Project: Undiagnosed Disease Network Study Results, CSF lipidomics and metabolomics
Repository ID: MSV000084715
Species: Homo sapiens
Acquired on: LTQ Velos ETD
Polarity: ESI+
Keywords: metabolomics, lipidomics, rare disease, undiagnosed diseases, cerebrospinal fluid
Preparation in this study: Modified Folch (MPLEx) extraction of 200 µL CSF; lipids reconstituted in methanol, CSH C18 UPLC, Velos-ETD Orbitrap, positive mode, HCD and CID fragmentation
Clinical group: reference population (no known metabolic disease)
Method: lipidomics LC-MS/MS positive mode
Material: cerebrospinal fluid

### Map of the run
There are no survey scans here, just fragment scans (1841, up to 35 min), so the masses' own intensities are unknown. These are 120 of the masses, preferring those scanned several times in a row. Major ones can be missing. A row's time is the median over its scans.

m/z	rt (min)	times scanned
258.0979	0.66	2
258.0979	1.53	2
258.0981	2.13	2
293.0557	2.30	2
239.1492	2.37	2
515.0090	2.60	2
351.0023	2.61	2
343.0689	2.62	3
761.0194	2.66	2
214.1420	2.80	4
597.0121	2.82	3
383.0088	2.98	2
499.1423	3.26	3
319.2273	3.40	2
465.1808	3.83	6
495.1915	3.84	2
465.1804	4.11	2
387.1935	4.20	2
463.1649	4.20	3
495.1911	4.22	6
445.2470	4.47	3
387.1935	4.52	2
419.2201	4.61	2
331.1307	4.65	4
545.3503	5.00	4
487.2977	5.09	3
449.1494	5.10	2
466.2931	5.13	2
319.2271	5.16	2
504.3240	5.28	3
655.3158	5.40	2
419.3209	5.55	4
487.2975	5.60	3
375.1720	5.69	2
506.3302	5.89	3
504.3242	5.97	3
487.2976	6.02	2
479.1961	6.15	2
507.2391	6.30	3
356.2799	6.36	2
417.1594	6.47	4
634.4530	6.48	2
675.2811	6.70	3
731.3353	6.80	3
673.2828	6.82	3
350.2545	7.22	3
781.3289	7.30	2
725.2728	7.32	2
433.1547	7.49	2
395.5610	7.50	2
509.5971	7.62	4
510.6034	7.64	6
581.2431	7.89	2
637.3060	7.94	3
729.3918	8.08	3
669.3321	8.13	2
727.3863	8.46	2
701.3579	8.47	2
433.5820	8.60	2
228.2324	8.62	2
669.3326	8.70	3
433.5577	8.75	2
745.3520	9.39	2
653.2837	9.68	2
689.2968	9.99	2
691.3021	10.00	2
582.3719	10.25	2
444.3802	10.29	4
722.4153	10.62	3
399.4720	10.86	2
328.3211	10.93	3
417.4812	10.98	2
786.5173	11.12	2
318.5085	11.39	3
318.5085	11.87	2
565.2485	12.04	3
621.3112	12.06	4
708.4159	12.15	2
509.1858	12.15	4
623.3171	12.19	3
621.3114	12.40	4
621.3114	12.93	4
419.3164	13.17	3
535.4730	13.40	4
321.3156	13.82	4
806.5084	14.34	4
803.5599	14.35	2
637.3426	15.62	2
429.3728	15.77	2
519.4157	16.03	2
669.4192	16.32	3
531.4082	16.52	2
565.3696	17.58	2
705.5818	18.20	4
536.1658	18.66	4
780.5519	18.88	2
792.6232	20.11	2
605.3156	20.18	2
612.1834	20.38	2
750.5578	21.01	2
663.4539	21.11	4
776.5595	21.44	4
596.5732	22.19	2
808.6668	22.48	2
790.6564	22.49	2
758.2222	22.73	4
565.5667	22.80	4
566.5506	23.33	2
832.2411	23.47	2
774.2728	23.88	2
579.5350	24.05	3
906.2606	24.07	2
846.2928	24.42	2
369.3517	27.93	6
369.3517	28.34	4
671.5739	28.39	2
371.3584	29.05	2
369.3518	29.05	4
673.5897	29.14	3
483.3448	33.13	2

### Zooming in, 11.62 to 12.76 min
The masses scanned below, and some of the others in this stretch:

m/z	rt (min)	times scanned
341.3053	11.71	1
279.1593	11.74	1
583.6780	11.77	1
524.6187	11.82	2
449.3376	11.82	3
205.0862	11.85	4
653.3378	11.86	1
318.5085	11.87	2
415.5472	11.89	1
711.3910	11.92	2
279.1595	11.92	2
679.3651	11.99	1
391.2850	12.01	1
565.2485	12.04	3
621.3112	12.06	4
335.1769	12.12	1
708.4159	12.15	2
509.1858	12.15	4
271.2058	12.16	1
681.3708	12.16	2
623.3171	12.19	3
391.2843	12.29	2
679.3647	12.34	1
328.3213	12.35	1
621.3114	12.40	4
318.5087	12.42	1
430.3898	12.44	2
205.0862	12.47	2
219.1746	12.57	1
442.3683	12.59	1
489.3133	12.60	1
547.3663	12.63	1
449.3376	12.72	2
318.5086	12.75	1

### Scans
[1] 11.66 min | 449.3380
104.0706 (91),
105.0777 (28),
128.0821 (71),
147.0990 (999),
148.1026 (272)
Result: Ion formula probably C26H45N2O4+. This scan alone may not settle the call. Much of the strong signal is not assigned to this ion.

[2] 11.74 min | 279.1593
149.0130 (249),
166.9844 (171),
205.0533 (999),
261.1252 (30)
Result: The ion is C16H23O4+. This scan alone may not settle the call. Much of the strong signal is not assigned to this ion.

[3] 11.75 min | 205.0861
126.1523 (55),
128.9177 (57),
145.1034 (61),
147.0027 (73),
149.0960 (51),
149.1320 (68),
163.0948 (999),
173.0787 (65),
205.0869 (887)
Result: Ion formula probably C12H13O3+. This scan alone may not settle the call.

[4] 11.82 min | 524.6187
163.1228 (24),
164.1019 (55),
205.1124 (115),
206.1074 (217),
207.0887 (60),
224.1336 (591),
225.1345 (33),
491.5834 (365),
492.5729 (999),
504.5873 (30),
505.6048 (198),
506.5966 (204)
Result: Reads as inorganic or metal-containing ion. This scan alone may not settle the call.

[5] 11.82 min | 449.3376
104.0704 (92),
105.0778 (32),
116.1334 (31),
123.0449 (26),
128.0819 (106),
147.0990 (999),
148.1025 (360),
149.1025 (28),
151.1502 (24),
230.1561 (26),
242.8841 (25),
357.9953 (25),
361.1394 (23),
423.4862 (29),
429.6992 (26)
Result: Ion formula probably C26H45N2O4+. This scan alone may not settle the call. Much of the strong signal is not assigned to this ion.

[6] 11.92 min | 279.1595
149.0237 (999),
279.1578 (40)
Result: Likely formula C16H22O4 ([M+H]+, ion C16H23O4+). Class: Benzene and substituted derivatives.
Chance of each structure for C16H22O4 [M+H]+: 0.28 Octyl hydrogen phthalate, CCCCCCCCOC(=O)c1ccccc1C(=O)O | 0.05 Diisobutyl phthalate, CC(C)COC(=O)c1ccccc1C(=O)OCC(C)C | 0.05 Dibutyl phthalate, CCCCOC(=O)c1ccccc1C(=O)OCCCC | 0.62 other
Peak assignments: 149.0237 C8H5O3+ | 279.1578 C16H23O4+ precursor

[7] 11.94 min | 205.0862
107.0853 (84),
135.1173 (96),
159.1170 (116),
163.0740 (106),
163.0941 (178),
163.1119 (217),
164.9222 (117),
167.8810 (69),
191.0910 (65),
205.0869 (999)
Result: The ion is C12H13O3+. This scan alone may not settle the call.

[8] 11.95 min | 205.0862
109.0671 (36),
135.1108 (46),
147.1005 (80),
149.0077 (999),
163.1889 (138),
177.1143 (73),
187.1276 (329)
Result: The ion is C12H13O3+. This scan alone may not settle the call. Much of the strong signal is not assigned to this ion.

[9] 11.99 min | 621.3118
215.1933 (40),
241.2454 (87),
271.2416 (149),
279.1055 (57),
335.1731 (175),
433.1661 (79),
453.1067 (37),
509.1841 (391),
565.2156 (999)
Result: The ion is C33H51O7P2+. This scan alone may not settle the call.

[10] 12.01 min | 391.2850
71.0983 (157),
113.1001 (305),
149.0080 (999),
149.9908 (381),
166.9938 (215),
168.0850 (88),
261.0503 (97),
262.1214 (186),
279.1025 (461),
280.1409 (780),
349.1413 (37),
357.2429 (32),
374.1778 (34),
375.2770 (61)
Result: Ion formula probably C24H39O4+. This scan alone may not settle the call. Much of the strong signal is not assigned to this ion.

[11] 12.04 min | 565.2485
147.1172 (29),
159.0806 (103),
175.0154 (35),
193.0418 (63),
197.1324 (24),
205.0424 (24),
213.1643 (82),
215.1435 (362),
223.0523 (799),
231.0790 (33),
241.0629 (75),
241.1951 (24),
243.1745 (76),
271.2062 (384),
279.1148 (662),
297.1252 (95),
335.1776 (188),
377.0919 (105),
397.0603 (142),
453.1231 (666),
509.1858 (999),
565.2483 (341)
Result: Ion formula probably C29H43O7P2+.
Peak assignments: 159.0806 C11H11O+ | 213.1643 C16H21+ | 215.1435 C15H19O+ | 243.1745 C17H23O+ | 271.2062 C19H27O+ | 377.0919 C15H23O7P2+ | 397.0603 C17H19O7P2+ | 453.1231 C21H27O7P2+ | 509.1858 C25H35O7P2+ (loss of C4H8) | 565.2483 C29H43O7P2+ precursor

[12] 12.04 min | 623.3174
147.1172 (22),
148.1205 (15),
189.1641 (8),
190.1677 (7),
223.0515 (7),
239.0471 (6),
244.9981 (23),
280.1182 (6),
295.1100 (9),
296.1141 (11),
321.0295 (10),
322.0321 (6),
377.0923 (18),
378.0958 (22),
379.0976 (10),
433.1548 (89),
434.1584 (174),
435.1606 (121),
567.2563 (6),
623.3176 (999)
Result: Likely formula C33H50O7P2 ([M+H]+, ion C33H51O7P2+). The selected precursor is its M+2 isotope peak.

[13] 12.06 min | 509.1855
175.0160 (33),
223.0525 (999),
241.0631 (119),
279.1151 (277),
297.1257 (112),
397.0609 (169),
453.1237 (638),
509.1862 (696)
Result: Reads as metal adduct ion.

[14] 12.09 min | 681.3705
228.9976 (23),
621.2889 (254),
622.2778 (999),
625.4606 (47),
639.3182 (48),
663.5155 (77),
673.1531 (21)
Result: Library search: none. No confident formula.

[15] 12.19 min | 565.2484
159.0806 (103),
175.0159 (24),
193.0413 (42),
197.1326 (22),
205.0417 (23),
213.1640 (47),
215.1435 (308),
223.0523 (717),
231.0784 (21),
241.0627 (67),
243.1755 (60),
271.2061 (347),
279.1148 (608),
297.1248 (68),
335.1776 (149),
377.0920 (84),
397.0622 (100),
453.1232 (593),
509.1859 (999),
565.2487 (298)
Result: Ion formula probably C29H43O7P2+.
Peak assignments: 159.0806 C11H11O+ | 213.1640 C16H21+ | 215.1435 C15H19O+ | 243.1755 C17H23O+ | 271.2061 C19H27O+ | 377.0920 C15H23O7P2+ | 397.0622 C17H19O7P2+ | 453.1232 C21H27O7P2+ | 509.1859 C25H35O7P2+ (loss of C4H8) | 565.2487 C29H43O7P2+ precursor

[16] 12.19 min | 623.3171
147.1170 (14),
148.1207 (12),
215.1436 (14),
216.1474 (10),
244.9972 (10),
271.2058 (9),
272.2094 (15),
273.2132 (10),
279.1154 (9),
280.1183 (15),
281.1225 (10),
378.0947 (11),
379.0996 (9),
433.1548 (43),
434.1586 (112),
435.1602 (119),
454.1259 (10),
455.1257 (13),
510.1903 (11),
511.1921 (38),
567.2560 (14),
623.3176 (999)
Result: Ion formula probably C33H51O7P2+. The selected precursor is its M+2 isotope peak.

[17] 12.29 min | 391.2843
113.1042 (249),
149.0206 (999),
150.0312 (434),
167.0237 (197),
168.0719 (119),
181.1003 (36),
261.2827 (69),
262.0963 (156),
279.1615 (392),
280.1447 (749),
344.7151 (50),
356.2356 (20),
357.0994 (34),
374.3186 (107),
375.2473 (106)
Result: Ion formula probably C24H39O4+. Much of the strong signal is not assigned to this ion.

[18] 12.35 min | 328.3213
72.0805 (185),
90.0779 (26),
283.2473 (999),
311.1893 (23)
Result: The ion is C20H42NO2+. This scan alone may not settle the call.

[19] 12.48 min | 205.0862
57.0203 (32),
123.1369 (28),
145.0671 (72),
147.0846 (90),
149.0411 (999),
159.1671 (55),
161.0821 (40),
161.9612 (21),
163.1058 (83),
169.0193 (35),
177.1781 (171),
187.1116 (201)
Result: Ion formula probably C12H13O3+. This scan alone may not settle the call. Much of the strong signal is not assigned to this ion.

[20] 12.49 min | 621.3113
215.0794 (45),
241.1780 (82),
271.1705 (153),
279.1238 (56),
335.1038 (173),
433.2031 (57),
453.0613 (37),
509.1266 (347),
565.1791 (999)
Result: The ion is C33H51O7P2+. This scan alone may not settle the call. Much of the strong signal is not assigned to this ion.

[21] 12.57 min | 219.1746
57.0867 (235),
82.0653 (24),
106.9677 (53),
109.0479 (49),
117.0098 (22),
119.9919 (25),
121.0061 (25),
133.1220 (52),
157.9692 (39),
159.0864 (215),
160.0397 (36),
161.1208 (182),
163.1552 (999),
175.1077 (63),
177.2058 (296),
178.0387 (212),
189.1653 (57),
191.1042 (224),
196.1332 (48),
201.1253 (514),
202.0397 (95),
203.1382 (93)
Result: Ion formula probably C15H23O+. This scan alone may not settle the call. Much of the strong signal is not assigned to this ion.

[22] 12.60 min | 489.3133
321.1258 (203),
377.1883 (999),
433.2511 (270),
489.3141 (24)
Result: Likely formula C29H45O4P ([M+H]+, ion C29H46O4P+).
Chance of each structure for C29H45O4P [M+H]+: 0.37 bis(2,4-ditert-butylphenyl) methyl phosphate, COP(=O)(Oc1ccc(C(C)(C)C)cc1C(C)(C)C)Oc1ccc(C(C)(C)C)cc1C(C)(C)C | 0.63 other
Peak assignments: 321.1258 C17H22O4P+ | 377.1883 C21H30O4P+ | 433.2511 C25H38O4P+ (loss of C4H8) | 489.3141 C29H46O4P+ precursor

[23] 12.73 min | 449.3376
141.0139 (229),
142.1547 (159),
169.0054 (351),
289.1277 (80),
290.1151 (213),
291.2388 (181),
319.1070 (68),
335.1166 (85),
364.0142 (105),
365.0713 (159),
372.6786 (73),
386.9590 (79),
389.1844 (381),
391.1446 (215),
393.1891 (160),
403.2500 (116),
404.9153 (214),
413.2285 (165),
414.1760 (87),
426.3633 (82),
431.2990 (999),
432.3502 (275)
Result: Ion formula probably C26H45N2O4+. This scan alone may not settle the call. Much of the strong signal is not assigned to this ion.

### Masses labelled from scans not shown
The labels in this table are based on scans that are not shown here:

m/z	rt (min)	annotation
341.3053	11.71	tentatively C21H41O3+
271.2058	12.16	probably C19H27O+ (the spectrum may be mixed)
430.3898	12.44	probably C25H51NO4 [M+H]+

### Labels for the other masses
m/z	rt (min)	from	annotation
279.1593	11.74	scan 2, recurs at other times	probably C16H23O4+ (the spectrum may be mixed) (perhaps background, or a peak's tail)
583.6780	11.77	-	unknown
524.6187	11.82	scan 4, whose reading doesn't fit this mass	unknown
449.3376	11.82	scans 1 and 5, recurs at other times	tentatively C26H45N2O4+ (the spectrum may be mixed) (perhaps background, or a peak's tail)
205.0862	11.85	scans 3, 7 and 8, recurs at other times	tentatively C12H13O3+ (perhaps background, or a peak's tail)
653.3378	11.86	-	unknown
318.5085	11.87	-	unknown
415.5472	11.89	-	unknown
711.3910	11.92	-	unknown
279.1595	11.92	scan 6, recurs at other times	probably C16H22O4 [M+H]+ (perhaps background, or a peak's tail)
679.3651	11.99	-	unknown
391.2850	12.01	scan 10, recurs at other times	tentatively C24H39O4+ (the spectrum may be mixed) (perhaps background, or a peak's tail)
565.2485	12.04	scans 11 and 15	tentatively C29H43O7P2+
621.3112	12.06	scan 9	probably C33H51O7P2+
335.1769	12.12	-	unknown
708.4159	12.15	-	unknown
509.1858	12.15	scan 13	probably a metal adduct ion
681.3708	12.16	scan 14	unknown
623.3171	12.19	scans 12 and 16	perhaps an isotope peak of C33H51O7P2+
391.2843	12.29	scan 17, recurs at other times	tentatively C24H39O4+ (the spectrum may be mixed) (perhaps background, or a peak's tail)
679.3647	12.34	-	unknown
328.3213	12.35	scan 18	probably C20H42NO2+
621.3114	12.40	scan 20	probably C33H51O7P2+ (the spectrum may be mixed)
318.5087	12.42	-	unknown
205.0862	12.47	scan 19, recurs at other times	tentatively C12H13O3+ (the spectrum may be mixed) (perhaps background, or a peak's tail)
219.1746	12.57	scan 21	tentatively C15H23O+ (the spectrum may be mixed)
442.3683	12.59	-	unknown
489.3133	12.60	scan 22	probably C29H45O4P [M+H]+
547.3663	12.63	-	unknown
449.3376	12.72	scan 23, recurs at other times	tentatively C26H45N2O4+ (the spectrum may be mixed) (perhaps background, or a peak's tail)
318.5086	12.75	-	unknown